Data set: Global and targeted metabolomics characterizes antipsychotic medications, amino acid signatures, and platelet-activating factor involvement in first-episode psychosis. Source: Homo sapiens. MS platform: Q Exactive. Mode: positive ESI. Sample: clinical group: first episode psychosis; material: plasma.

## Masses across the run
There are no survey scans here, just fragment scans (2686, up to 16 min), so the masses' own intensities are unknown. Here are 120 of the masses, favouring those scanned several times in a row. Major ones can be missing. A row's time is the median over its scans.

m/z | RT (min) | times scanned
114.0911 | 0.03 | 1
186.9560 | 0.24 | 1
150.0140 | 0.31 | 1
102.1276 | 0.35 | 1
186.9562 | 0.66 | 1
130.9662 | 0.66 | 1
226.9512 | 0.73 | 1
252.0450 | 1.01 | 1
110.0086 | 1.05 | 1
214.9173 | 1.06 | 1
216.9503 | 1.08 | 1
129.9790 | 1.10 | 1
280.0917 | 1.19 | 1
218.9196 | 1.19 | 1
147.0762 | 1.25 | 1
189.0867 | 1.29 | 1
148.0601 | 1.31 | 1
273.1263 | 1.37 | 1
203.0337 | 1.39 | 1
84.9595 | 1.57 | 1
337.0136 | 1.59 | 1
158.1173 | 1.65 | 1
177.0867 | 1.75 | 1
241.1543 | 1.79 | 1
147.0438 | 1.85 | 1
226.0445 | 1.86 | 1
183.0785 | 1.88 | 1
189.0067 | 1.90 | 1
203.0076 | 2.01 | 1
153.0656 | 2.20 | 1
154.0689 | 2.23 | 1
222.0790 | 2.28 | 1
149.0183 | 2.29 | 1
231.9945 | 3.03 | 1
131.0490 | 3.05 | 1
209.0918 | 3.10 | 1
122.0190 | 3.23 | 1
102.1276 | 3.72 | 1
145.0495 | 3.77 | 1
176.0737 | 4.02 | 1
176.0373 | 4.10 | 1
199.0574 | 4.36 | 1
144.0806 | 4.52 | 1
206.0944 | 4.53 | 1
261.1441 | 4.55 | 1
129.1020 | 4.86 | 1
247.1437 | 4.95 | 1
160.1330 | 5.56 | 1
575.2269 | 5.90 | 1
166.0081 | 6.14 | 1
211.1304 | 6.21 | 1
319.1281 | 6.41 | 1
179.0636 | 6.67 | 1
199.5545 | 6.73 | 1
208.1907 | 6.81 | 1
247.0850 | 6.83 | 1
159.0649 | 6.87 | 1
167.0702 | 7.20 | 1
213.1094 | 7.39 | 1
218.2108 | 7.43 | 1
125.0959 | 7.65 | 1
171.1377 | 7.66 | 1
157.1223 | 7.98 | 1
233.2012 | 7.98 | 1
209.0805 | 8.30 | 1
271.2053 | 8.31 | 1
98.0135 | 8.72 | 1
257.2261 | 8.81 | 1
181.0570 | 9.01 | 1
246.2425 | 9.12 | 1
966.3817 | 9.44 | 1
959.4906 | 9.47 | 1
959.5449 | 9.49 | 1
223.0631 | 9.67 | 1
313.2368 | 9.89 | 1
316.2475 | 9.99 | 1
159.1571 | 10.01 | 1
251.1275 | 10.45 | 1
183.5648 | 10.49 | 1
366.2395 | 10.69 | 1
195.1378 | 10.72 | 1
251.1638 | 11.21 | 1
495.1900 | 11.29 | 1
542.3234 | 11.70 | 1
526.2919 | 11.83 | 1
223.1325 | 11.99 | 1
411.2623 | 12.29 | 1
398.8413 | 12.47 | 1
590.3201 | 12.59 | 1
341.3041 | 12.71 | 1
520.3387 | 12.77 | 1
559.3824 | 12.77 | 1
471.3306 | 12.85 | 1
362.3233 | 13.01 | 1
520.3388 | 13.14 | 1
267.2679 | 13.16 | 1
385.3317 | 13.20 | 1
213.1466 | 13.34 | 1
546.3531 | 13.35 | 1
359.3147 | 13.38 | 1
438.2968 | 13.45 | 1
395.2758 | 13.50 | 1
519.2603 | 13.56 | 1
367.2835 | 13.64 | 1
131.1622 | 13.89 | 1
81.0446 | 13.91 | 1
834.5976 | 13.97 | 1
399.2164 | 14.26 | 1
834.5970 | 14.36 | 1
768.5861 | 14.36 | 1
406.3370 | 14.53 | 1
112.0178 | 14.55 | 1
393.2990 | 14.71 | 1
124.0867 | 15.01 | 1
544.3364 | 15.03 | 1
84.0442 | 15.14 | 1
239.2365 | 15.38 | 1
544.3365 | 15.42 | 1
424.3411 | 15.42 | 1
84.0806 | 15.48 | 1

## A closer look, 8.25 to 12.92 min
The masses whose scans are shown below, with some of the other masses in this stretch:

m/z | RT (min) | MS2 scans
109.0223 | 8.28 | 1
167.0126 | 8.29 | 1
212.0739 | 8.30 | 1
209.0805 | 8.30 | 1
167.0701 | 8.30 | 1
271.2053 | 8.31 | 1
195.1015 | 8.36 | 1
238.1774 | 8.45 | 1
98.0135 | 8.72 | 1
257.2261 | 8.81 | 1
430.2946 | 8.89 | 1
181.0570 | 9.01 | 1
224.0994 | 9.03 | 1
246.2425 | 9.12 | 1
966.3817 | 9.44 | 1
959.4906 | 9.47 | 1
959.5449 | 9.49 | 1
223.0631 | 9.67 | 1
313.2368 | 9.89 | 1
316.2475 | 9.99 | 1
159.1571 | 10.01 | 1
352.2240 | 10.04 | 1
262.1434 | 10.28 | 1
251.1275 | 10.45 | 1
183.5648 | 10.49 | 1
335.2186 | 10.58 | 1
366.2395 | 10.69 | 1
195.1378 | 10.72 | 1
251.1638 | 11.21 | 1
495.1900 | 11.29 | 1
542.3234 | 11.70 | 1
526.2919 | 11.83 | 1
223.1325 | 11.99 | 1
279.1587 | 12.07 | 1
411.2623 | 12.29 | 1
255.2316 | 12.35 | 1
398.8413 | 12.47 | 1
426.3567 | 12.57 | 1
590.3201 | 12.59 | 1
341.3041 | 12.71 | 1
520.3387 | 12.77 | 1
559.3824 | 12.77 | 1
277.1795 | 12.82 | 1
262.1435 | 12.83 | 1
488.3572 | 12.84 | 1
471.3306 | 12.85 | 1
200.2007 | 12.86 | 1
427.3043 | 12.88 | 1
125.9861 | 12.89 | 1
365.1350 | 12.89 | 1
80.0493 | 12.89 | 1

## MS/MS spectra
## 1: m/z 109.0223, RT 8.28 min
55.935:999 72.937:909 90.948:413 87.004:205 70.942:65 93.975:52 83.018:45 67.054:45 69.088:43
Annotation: Reads as inorganic or metal-containing ion. (p = 0.80)

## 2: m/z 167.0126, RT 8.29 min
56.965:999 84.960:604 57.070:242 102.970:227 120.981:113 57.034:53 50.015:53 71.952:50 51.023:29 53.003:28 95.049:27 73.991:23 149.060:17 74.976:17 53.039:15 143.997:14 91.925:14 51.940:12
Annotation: Reads as inorganic or metal-containing ion. (p = 0.80)

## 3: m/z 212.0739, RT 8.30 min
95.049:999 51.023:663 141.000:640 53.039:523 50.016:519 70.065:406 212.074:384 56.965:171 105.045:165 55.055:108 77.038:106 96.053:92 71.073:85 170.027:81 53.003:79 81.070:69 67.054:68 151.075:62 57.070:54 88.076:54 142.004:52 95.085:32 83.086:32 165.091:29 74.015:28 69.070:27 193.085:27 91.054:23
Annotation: Ion formula probably C10H14NO2S+. (p = 0.54).
Possible structures for C10H13NO2S [M+H]+ (probability): 1-(benzenesulfonyl)pyrrolidine, O=S(=O)(c1ccccc1)N1CCCC1 44% | not listed 56%

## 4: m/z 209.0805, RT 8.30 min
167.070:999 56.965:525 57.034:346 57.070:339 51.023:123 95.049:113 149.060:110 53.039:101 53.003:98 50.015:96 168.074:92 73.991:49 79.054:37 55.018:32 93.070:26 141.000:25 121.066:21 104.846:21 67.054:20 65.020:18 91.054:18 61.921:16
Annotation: Mass differences fit C2H2O to 167.070, C2H4O2 to 149.060. Ion C11H13O4+, likely [M+H]+ of C11H12O4; structure open. (p = 0.78)

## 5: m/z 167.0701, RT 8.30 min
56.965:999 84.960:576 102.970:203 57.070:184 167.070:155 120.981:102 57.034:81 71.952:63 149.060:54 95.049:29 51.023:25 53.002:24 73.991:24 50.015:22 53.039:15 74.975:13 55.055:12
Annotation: Ion C9H11O3+, likely [M+H]+ of C9H10O3; structure open. Some main peaks are unassigned, so the spectrum may be mixed.

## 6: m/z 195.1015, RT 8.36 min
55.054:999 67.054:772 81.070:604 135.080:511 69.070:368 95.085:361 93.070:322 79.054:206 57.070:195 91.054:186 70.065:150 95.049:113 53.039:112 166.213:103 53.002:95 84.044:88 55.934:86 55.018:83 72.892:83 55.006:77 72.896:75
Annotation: Mass differences fit C2H4O2 to 135.080. Small ions: 135.080 C9H11O+, 81.070 C6H9+, 69.070 C5H9+, 67.054 C5H7+, 55.054 C4H7+. Formula: undetermined. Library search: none.

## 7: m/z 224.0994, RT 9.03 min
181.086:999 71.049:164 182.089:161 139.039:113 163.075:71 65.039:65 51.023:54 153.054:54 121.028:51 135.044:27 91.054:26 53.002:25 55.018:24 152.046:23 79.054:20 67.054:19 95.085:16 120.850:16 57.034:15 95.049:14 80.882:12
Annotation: Ion C12H15O4+, likely [M+H]+ of C12H14O4; structure open. The selected precursor is its M+1 isotope peak. (p = 0.75)

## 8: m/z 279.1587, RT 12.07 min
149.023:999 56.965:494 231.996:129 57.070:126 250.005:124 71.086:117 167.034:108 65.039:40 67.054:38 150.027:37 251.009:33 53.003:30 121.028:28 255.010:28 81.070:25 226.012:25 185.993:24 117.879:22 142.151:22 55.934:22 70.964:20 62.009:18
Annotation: Ion formula C16H23O4+; adduct and structure open. (p = 1.00). Class: Benzene and substituted derivatives.
Possible structures for C16H22O4 [M+H]+ (probability): Diisobutyl phthalate, CC(C)COC(=O)c1ccccc1C(=O)OCC(C)C 14% | Octyl hydrogen phthalate, CCCCCCCCOC(=O)c1ccccc1C(=O)O 9% | MEHP, CCCCC(CC)COC(=O)c1ccccc1C(=O)O 8% | di-sec-butyl phthalate, CCC(C)OC(=O)c1ccccc1C(=O)OC(C)CC 4% | not listed 65%

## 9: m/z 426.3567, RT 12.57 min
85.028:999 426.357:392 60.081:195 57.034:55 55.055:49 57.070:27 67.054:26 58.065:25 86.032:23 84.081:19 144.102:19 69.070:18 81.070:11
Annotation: Ion formula C25H48NO4+; adduct and structure open. (p = 1.00) Class: Fatty Acyls.

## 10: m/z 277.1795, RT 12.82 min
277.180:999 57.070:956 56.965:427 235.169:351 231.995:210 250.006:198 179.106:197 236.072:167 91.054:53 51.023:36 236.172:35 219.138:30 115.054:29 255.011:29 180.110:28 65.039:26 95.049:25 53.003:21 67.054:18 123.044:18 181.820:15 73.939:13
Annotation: Mass differences fit C2H2O to 235.169. Ion C17H25O3+, likely [M+H]+ of C17H24O3; structure open. (p = 0.84).
Possible structures for C17H24O3 [M+H]+ (probability): (2,6-ditert-butyl-4-formylphenyl) acetate, CC(=O)Oc1c(C(C)(C)C)cc(C=O)cc1C(C)(C)C 22% | 1-(3,5-ditert-butyl-4-hydroxyphenyl)propane-1,2-dione, CC(=O)C(=O)c1cc(C(C)(C)C)c(O)c(C(C)(C)C)c1 7% | 6,8-ditert-butyl-2-hydroxy-2,3-dihydrochromen-4-one, CC(C)(C)c1cc2c(c(C(C)(C)C)c1)OC(O)CC2=O 3% | (2,4-ditert-butyl-6-formylphenyl) acetate, CC(=O)Oc1c(C=O)cc(C(C)(C)C)cc1C(C)(C)C 3% | not listed 65%

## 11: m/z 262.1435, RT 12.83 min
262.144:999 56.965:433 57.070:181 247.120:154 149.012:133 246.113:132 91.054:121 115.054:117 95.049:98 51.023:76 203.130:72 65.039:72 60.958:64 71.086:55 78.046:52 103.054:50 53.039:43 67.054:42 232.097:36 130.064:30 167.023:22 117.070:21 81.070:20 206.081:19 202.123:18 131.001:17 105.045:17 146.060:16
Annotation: Ion C15H20NO3+, likely [M+H]+ of C15H19NO3; structure open. (p = 0.71)

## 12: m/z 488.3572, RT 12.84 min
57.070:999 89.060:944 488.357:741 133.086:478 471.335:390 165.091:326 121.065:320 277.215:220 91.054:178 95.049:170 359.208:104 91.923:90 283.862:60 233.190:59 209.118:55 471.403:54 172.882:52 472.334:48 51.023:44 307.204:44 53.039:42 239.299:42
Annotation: Tentatively CC(C)(C)CC(C)(C)c1ccc(OCCOCCOCCOCCOCCOCCO)cc1 (C26H46O7, [M+NH4]+). (p = 0.69).
Possible structures for C26H46O7 [M+NH4]+ (probability): CC(C)(C)CC(C)(C)c1ccc(OCCOCCOCCOCCOCCOCCO)cc1 69% | not listed 31%

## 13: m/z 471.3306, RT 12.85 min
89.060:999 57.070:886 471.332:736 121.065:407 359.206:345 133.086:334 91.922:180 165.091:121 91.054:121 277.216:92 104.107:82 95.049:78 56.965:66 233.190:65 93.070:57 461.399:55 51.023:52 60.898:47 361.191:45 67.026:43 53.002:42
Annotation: Appears at about the same time as scan 12, and the two masses fit one molecule, C26H46O7, as [M+NH4]+ there and [M+H]+ here. Likely CC(C)(C)CC(C)(C)c1ccc(OCCOCCOCCOCCOCCOCCO)cc1 (C26H46O7, [M+H]+). (p = 0.74). Class: Benzene and substituted derivatives.
Possible structures for C26H46O7 [M+H]+ (probability): CC(C)(C)CC(C)(C)c1ccc(OCCOCCOCCOCCOCCOCCO)cc1 74% | not listed 26%

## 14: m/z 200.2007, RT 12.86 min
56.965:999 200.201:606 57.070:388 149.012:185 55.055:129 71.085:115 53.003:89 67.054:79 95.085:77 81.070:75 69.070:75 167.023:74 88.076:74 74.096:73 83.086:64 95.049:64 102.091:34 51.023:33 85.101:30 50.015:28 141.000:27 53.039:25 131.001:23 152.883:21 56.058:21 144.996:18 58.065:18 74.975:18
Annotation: Ion formula C12H26NO+; adduct and structure open.

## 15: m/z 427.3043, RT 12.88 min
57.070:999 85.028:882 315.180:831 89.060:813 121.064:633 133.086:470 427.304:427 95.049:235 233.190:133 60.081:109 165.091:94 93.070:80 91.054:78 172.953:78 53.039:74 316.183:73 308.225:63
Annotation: Likely CC(C)(C)CC(C)(C)c1ccc(OCCOCCOCCOCCOCCO)cc1 (C24H42O6, [M+H]+). (p = 0.72). Class: Benzene and substituted derivatives.
Possible structures for C24H42O6 [M+H]+ (probability): CC(C)(C)CC(C)(C)c1ccc(OCCOCCOCCOCCOCCO)cc1 72% | not listed 28%

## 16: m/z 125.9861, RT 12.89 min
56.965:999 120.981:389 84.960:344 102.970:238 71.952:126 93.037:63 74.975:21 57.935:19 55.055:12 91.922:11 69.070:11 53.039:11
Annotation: Reads as inorganic or metal-containing ion. (p = 0.80)

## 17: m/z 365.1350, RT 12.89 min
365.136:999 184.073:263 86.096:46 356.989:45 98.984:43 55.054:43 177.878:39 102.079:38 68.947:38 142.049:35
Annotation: Small ions: 86.096 C5H12N+, 55.054 C4H7+. Formula: undetermined. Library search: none.

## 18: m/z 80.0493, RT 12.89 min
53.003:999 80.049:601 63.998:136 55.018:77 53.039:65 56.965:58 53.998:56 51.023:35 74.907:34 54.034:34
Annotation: Ion formula C5H6N+; adduct and structure open. Possibly formed in the source. Some main peaks are unassigned, so the spectrum may be mixed.

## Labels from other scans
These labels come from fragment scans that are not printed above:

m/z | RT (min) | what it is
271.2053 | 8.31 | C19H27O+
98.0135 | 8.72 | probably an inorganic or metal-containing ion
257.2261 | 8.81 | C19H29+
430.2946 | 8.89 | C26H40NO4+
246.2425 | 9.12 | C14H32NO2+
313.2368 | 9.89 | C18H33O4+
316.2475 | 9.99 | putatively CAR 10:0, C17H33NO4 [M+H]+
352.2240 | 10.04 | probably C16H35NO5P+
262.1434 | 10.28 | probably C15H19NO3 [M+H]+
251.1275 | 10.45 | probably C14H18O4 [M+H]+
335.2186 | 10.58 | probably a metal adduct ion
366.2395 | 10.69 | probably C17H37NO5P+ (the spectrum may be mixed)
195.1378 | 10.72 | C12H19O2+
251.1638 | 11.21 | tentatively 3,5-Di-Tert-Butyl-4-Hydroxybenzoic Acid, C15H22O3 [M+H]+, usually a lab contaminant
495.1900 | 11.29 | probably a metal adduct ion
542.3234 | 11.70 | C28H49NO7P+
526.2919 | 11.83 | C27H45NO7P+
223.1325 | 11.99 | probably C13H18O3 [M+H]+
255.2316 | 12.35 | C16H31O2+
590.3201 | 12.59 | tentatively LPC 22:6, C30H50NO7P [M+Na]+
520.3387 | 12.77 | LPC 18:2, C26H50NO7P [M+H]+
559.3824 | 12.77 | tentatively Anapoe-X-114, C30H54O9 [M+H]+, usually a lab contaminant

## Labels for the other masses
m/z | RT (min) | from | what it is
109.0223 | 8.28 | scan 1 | probably an inorganic or metal-containing ion
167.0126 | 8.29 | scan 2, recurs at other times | probably an inorganic or metal-containing ion (perhaps background, or a peak's tail)
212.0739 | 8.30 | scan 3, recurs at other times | tentatively C10H14NO2S+ (perhaps background, or a peak's tail)
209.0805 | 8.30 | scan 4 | probably C11H12O4 [M+H]+
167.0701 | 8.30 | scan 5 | probably C9H10O3 [M+H]+ (the spectrum may be mixed)
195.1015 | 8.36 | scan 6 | unlabelled
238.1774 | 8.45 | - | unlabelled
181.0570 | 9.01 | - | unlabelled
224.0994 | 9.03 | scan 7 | perhaps an isotope peak of C12H15O4+
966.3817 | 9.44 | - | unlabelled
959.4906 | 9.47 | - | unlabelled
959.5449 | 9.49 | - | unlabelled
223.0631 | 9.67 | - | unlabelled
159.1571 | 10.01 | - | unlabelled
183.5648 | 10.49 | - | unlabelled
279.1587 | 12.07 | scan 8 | C16H23O4+
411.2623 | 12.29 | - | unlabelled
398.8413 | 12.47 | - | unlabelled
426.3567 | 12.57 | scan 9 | C25H48NO4+
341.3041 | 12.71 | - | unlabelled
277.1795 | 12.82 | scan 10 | probably C17H24O3 [M+H]+
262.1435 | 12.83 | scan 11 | probably C15H19NO3 [M+H]+
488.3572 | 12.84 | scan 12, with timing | probably [M+NH4]+ of the molecule that gives 471.3306 (C26H46O7), usually a lab contaminant
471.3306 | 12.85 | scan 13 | likely CC(C)(C)CC(C)(C)c1ccc(OCCOCCOCCOCCOCCOCCO)cc1, C26H46O7 [M+H]+, usually a lab contaminant
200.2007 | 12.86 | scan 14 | probably C12H26NO+
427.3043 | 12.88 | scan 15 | likely CC(C)(C)CC(C)(C)c1ccc(OCCOCCOCCOCCOCCO)cc1, C24H42O6 [M+H]+, usually a lab contaminant
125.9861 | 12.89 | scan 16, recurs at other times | probably an inorganic or metal-containing ion (perhaps background, or a peak's tail)
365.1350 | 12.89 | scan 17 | unlabelled
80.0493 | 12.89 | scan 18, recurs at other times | probably C5H6N+ (the spectrum may be mixed) (perhaps background, or a peak's tail)

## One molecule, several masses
- At 12.85 min, 2 masses probably come from one molecule, likely CC(C)(C)CC(C)(C)c1ccc(OCCOCCOCCOCCOCCOCCO)cc1 (C26H46O7), usually a lab contaminant: 471.3306 [M+H]+ and 488.3572 [M+NH4]+.